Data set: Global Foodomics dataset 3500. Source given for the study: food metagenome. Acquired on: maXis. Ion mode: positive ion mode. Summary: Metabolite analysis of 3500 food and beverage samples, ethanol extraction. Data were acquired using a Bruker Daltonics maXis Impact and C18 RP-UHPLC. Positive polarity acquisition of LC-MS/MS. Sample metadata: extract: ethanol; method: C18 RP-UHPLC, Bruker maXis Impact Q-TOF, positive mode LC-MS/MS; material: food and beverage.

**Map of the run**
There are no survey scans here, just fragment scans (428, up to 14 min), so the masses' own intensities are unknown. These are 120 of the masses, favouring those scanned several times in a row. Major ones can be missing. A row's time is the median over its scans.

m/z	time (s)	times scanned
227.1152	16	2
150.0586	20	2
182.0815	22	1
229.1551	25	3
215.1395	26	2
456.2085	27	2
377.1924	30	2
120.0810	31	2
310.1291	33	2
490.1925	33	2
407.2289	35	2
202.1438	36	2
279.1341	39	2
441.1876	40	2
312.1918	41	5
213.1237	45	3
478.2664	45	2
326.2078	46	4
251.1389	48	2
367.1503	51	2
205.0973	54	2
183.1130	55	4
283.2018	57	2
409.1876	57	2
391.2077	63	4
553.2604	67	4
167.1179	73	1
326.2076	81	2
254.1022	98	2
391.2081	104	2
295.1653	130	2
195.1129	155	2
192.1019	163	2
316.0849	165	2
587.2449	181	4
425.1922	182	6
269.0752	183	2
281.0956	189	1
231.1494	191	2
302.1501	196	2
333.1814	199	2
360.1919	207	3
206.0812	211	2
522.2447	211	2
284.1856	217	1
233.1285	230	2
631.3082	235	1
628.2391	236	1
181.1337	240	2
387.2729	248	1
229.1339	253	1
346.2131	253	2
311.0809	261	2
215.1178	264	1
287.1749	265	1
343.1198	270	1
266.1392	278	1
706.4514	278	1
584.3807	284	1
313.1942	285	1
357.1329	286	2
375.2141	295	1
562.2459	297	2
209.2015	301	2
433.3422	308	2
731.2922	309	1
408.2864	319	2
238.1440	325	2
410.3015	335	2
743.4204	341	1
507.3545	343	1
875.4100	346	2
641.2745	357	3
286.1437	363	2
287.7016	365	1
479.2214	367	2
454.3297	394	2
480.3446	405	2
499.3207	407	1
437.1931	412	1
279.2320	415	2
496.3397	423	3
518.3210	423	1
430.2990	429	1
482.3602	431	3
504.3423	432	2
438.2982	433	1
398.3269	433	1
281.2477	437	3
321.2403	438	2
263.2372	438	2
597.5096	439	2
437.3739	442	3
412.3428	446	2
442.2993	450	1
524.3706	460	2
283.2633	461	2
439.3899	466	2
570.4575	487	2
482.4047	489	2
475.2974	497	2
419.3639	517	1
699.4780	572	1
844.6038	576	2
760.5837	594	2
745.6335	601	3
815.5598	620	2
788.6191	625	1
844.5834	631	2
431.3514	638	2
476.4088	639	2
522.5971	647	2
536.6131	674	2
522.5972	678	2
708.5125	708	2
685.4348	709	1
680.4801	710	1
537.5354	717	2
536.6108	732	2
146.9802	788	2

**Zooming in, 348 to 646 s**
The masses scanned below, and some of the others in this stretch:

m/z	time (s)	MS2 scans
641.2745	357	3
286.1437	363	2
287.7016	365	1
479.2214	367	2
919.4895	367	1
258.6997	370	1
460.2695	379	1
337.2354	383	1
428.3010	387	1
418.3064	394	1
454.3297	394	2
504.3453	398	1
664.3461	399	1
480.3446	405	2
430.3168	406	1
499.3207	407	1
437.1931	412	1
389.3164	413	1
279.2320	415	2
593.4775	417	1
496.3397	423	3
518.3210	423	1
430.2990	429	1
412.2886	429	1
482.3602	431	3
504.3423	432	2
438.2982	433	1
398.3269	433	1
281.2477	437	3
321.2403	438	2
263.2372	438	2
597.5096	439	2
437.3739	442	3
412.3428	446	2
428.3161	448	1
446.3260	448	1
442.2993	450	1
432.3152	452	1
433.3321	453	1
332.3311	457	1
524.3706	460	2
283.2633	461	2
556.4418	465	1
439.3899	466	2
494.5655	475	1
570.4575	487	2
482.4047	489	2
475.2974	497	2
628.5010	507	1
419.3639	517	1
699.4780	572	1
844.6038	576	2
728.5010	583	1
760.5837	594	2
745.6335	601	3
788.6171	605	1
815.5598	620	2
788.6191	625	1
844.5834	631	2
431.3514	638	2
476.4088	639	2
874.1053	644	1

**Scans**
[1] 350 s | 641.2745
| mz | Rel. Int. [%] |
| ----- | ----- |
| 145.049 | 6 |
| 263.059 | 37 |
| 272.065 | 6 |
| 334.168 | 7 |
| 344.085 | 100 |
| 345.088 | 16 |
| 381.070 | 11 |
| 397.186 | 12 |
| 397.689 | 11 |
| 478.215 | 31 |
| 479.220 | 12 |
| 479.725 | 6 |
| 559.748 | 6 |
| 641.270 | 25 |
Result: Tentative formulas, best first: C30H45N2O11S+, score 0.14.

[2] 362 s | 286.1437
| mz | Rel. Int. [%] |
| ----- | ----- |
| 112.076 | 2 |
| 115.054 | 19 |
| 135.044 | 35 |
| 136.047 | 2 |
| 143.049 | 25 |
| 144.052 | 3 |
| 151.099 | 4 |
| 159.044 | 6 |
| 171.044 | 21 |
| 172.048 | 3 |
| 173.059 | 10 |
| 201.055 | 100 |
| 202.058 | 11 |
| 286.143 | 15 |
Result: C17H19NO3, seen as [M+H]+. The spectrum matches Piperine, O=C(C=CC=Cc1ccc2c(c1)OCO2)N1CCCCC1 (MSI level 2). Compound class: Alkaloids and derivatives.
Annotated peaks: m/z 112.076 C6H10NO+ (*C(=O)N1CCCCC1); m/z 115.054 C9H7+ loss of C8H13NO3; m/z 135.044 C8H7O2+ loss of C9H13NO; m/z 143.049 C10H7O+ loss of C7H13NO2; m/z 159.044 C10H7O2+ loss of C7H13NO; m/z 171.044 C11H7O2+ loss of C6H13NO; m/z 173.059 C11H9O2+ (*C=CC=Cc1ccc2c(c1)OCO2); m/z 201.055 C12H9O3+ (*C(=O)C=CC=Cc1ccc2c(c1)OCO2); m/z 286.143 C17H20NO3+ precursor

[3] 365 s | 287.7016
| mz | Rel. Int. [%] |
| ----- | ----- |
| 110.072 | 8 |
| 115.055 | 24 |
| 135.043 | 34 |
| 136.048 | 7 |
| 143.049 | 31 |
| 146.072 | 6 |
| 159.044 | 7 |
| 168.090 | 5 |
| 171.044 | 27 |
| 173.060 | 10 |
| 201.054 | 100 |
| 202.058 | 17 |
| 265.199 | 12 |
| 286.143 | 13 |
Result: Unknown.

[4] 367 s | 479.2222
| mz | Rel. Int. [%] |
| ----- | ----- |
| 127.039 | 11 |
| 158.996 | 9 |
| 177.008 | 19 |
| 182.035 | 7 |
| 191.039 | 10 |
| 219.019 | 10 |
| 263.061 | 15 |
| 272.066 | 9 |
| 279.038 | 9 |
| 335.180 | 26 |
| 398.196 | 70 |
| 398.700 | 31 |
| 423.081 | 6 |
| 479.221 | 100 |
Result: Fragments with one fitting formula: 127.039 C6H7O3+.

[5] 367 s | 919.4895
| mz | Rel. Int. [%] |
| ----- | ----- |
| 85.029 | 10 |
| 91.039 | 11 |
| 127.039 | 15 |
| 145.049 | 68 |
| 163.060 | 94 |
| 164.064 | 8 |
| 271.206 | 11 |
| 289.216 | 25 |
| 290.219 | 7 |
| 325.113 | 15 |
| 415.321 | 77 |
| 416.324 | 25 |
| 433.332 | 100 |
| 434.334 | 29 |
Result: Likely formula C45H74O19 ([M+H]+, ion C45H75O19+). Likely class: Steroids and steroid derivatives.
Annotated peaks: m/z 85.029 C4H5O2+; m/z 91.039 C3H7O3+; m/z 127.039 C6H7O3+; m/z 145.049 C6H9O4+; m/z 163.060 C6H11O5+; m/z 271.206 C19H27O+; m/z 289.216 C19H29O2+; m/z 325.113 C12H21O10+; m/z 415.321 C27H43O3+; m/z 433.332 C27H45O4+
Ranked candidates for C45H74O19 [M+H]+: CC1=C(CCC(C)COC2OC(CO)C(O)C(O)C2O)OC2CC3C4CCC5CC(OC6OC(CO)C(O)C(O)C6OC6OC(CO)C(O)C(O)C6O)C(O)CC5(C)C4CCC3(C)C12 0.04; CC1CCC2(OC1)OC1CC3C4CCC5CC(OC6OC(CO)C(O)C(OC7OC(CO)C(O)C(O)C7OC7OC(CO)C(O)C(O)C7O)C6O)C(O)CC5(C)C4CCC3(C)C1C2C 0.04; CC1CCC2(OC1)OC1CC3C4CCC5CC(OC6OC(CO)C(OC7OC(CO)C(O)C(O)C7O)C(O)C6OC6OC(CO)C(O)C(O)C6O)C(O)CC5(C)C4CCC3(C)C1C2C 0.03; not listed 0.89

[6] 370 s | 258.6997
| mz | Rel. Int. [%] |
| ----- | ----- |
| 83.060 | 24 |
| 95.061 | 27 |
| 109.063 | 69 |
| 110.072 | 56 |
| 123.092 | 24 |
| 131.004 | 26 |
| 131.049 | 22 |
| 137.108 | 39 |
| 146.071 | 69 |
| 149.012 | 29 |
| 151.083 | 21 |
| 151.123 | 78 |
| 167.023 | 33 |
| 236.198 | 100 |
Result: Unknown.

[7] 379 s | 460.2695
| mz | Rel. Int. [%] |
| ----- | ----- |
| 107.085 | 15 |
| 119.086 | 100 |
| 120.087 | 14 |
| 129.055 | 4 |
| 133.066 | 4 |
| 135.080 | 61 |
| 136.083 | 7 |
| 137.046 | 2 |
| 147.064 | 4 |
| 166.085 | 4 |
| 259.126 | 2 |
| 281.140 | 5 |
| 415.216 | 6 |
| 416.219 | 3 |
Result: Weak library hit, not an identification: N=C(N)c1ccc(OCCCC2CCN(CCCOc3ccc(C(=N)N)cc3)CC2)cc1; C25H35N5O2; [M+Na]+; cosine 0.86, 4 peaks. Fragments with one fitting formula: 135.080 C9H11O+, 119.086 C9H11+, 107.085 C8H11+.

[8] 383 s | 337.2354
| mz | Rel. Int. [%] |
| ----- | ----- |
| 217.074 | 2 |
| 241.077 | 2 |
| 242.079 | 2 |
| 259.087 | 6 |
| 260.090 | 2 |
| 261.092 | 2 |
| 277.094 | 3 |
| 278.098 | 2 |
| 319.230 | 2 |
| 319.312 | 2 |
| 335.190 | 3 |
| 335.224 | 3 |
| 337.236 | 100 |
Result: Tentative composition C18H34NaO4+. A better scan would help confirm this.

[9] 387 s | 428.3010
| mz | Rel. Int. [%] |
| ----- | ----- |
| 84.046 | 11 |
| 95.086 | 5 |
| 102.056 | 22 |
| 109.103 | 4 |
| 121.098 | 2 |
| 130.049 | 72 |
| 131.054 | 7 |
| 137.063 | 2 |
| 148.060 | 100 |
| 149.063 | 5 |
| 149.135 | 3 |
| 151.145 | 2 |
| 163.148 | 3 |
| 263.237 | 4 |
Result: Tentative composition C23H42NO6+. Another ion of the same compound would help confirm this.
Annotated peaks: m/z 95.086 C7H11+; m/z 263.237 C18H31O+ loss of C5H11NO5

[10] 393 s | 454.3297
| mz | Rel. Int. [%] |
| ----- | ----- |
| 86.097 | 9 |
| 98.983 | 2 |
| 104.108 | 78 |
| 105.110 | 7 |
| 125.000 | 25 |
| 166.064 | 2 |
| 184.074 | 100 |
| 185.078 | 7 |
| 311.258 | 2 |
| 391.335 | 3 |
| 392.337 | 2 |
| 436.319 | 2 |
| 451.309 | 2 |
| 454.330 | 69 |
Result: Likely the lipid LPC O-14:0 (C22H48NO6P, [M+H]+).
Annotated peaks: m/z 86.097 C5H12N+; m/z 104.108 C5H14NO+; m/z 125.000 C2H6O4P+; m/z 184.074 C5H15NO4P+; m/z 454.330 C22H49NO6P+ precursor

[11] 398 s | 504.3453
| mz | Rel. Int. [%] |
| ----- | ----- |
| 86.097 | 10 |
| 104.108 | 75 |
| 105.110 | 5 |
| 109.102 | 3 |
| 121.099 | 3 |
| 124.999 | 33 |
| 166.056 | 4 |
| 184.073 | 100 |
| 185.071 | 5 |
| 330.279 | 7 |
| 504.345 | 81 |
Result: A weak lead: LPC O-18:3, C26H50NO6P, [M+H]+.
Annotated peaks: m/z 86.097 C5H12N+; m/z 104.108 C5H14NO+; m/z 124.999 C2H6O4P+; m/z 184.073 C5H15NO4P+; m/z 504.345 C26H51NO6P+ precursor

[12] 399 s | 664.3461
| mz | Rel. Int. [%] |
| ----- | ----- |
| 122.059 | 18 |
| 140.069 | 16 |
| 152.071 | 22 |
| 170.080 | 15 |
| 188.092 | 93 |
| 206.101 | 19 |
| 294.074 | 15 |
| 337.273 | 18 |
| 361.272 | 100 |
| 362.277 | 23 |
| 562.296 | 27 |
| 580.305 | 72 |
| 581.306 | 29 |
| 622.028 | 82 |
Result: Likely formula C31H54NO12P ([M+H]+, ion C31H55NO12P+).
Annotated peaks: m/z 122.059 C7H8NO+; m/z 152.071 C8H10NO2+; m/z 188.092 C8H14NO4+; m/z 294.074 C10H17NO7P+; m/z 337.273 C21H37O3+; m/z 361.272 C23H37O3+; m/z 580.305 C30H47NO8P+
Ranked candidates for C31H54NO12P [M+H]+: CCCCCC=CCC=CCC=CCC=CCCCC(=O)OC(CO)COP(=O)(O)OCCNCC1(O)OCC(O)C(O)C1O (in silico) 0.13; CCCCCC=CCC=CCC=CCC=CCCCC(=O)OCC(O)COP(=O)(O)OCCNCC1(O)OCC(O)C(O)C1O (in silico) 0.06; not listed 0.81

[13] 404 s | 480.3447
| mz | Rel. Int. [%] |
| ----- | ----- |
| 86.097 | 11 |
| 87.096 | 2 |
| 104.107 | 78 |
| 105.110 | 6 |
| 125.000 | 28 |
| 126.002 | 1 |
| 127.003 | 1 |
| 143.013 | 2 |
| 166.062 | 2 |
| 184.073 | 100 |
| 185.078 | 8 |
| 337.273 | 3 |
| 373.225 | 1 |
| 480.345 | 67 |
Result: Ion formula C24H51NO6P+; adduct and structure open. Likely class: Glycerophospholipids.
Annotated peaks: m/z 86.097 C5H12N+; m/z 104.107 C5H14NO+; m/z 125.000 C2H6O4P+; m/z 184.073 C5H15NO4P+; m/z 480.345 C24H51NO6P+ precursor

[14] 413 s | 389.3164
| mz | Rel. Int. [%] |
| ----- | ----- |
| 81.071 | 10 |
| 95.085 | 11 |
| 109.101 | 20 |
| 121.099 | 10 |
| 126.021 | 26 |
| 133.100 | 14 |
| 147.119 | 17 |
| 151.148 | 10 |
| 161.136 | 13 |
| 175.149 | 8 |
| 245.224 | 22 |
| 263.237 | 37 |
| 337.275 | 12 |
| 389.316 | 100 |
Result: Tentative composition C24H41N2O2+.

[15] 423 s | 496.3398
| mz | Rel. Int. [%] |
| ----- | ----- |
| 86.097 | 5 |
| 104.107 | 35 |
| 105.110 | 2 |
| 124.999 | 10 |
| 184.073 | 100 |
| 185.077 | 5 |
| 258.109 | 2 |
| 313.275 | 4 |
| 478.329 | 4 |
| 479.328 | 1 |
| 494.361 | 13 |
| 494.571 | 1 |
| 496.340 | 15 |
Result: Lipid: LPC 16:0 (C24H50NO7P, [M+H]+).
Annotated peaks: m/z 86.097 C5H12N+; m/z 104.107 C5H14NO+; m/z 124.999 C2H6O4P+; m/z 184.073 C5H15NO4P+; m/z 496.340 C24H51NO7P+ precursor

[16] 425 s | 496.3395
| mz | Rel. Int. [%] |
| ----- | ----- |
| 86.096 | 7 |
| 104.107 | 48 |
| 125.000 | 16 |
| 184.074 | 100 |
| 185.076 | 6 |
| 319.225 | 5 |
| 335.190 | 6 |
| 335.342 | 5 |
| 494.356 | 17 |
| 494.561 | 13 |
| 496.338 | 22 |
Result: lysophosphatidylcholine; LPC 16:0; C24H50NO7P; [M+H]+.
Annotated peaks: m/z 86.096 C5H12N+; m/z 104.107 C5H14NO+; m/z 125.000 C2H6O4P+; m/z 184.074 C5H15NO4P+; m/z 496.338 C24H51NO7P+ precursor

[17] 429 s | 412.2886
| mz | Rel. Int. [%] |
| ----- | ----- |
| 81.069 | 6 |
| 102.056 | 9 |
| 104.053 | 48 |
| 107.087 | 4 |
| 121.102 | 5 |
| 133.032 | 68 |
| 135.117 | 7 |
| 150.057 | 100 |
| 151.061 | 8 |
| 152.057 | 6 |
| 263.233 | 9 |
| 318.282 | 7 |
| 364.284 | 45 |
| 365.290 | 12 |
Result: Likely formula C23H41NO3S ([M+H]+, ion C23H42NO3S+). Likely class: Carboxylic acids and derivatives.
Annotated peaks: m/z 81.069 C6H9+; m/z 102.056 C4H8NO2+; m/z 104.053 C4H10NS+; m/z 107.087 C8H11+; m/z 133.032 C5H9O2S+; m/z 135.117 C10H15+; m/z 364.284 C22H38NO3+ loss of CH4S

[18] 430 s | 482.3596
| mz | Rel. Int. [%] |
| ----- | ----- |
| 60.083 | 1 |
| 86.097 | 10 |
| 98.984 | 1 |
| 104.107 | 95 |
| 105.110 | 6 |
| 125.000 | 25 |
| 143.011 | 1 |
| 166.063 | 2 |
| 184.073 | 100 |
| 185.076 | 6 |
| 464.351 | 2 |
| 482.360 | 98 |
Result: Lipid LPC O-16:0 (C24H52NO6P, [M+H]+); chains and positions are not fixed.
Annotated peaks: m/z 86.097 C5H12N+; m/z 104.107 C5H14NO+; m/z 125.000 C2H6O4P+; m/z 184.073 C5H15NO4P+; m/z 482.360 C24H53NO6P+ precursor

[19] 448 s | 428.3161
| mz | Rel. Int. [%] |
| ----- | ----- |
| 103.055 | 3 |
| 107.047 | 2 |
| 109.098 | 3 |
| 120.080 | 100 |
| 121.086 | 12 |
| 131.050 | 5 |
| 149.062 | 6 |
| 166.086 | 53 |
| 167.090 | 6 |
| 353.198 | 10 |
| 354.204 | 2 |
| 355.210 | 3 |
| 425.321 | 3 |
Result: Likely formula C27H41NO3 ([M+H]+, ion C27H42NO3+). Likely class: Carboxylic acids and derivatives.
Annotated peaks: m/z 120.080 C8H10N+; m/z 131.050 C9H7O+; m/z 166.086 C9H12NO2+

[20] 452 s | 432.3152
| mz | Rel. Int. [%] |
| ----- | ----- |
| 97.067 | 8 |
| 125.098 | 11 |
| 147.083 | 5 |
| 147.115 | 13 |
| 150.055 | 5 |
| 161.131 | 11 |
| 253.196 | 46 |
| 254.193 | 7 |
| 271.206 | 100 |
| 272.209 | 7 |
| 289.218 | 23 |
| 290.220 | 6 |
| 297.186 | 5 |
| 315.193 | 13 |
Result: Ion formula C23H46NO4S+; adduct and structure open. A better scan would help confirm this. Much of the strong signal is not assigned to this ion.

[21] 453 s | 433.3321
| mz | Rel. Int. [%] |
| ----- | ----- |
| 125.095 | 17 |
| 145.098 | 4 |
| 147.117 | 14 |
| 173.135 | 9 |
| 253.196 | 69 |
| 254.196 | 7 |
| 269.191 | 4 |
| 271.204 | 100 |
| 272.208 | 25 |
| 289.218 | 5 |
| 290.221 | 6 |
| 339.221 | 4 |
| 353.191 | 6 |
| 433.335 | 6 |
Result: Tentative composition C27H45O4+. This spectrum alone may not be enough to confirm it.

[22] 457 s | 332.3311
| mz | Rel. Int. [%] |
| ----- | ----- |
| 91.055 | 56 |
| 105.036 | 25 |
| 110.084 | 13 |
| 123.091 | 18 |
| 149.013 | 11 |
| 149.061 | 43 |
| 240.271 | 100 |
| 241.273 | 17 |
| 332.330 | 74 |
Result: Ion formula C23H42N+; adduct and structure open. A better scan would help confirm this.

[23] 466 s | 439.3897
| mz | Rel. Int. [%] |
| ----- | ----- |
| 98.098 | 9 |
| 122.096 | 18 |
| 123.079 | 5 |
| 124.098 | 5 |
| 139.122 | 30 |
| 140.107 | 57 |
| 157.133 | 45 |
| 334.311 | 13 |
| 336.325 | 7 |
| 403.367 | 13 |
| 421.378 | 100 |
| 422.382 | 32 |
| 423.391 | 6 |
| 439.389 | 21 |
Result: Likely formula C26H50N2O3 ([M+H]+, ion C26H51N2O3+).
Annotated peaks: m/z 122.096 C8H12N+; m/z 139.122 C8H15N2+; m/z 140.107 C8H14NO+; m/z 157.133 C8H17N2O+; m/z 334.311 C22H40NO+ loss of C4H11NO2; m/z 421.378 C26H49N2O2+ loss of H2O; m/z 439.389 C26H51N2O3+ precursor

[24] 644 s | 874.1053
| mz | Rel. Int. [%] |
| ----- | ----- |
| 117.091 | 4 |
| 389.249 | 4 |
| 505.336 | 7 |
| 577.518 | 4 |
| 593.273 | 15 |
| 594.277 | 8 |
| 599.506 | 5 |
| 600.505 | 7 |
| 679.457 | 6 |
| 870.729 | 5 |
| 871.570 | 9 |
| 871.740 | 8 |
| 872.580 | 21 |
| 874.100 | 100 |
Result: Fragments with one fitting formula: 117.091 C6H13O2+.

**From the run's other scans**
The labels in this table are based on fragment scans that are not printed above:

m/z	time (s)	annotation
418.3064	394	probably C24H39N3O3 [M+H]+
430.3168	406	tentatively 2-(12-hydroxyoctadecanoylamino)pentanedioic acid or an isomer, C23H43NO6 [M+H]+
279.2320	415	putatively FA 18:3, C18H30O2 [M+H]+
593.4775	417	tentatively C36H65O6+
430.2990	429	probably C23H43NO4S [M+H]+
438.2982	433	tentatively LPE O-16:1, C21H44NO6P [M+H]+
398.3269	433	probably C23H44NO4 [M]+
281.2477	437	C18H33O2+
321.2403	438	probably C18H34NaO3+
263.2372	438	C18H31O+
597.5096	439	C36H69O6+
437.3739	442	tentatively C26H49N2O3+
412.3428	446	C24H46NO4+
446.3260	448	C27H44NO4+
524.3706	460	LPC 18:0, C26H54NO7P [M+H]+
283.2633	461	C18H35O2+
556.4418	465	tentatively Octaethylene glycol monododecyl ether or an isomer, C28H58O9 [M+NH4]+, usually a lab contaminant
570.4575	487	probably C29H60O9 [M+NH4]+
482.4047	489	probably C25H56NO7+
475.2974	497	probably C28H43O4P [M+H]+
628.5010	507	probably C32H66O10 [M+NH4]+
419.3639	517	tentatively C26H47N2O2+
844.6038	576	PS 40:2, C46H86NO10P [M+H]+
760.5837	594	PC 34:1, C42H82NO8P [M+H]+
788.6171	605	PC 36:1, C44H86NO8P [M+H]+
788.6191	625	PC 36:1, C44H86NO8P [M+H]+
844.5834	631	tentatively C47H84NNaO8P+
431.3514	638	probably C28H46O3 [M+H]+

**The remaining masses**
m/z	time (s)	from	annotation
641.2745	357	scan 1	unassigned
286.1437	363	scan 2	putatively Piperine, C17H19NO3 [M+H]+
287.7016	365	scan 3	unassigned
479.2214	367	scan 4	unassigned
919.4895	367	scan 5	probably C45H74O19 [M+H]+
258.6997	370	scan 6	unassigned
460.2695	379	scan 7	unassigned
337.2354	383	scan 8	tentatively C18H34NaO4+
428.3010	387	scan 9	tentatively C23H42NO6+
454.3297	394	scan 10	likely LPC O-14:0, C22H48NO6P [M+H]+
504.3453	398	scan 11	tentatively LPC O-18:3, C26H50NO6P [M+H]+
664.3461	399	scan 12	probably C31H54NO12P [M+H]+
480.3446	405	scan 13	C24H51NO6P+
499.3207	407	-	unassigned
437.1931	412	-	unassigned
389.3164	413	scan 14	tentatively C24H41N2O2+
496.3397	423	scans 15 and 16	LPC 16:0, C24H50NO7P [M+H]+
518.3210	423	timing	probably [M+Na]+ of the molecule that gives 496.3397 (LPC 16:0)
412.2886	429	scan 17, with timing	probably [M+H-H2O]+ of the molecule that gives 430.2990 (C23H43NO4S)
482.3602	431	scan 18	LPC O-16:0, C24H52NO6P [M+H]+
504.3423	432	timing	probably [M+Na]+ of the molecule that gives 482.3602 (LPC O-16:0)
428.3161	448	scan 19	probably C27H41NO3 [M+H]+
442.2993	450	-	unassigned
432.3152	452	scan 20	probably C23H46NO4S+ (the spectrum may be mixed)
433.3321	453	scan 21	tentatively C27H45O4+
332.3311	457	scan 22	probably C23H42N+
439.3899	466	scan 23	probably C26H50N2O3 [M+H]+
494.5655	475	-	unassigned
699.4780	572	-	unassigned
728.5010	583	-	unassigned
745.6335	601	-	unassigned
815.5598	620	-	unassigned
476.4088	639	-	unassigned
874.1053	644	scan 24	unassigned

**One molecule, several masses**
- At 423 s, 2 masses probably come from one molecule, LPC 16:0 (C24H50NO7P): 496.3397 [M+H]+ and 518.3210 [M+Na]+.
- At 429 s, 2 masses probably come from one molecule, C23H43NO4S: 430.2990 [M+H]+ and 412.2886 [M+H-H2O]+.
- At 431 s, 2 masses probably come from one molecule, LPC O-16:0 (C24H52NO6P): 482.3602 [M+H]+ and 504.3423 [M+Na]+.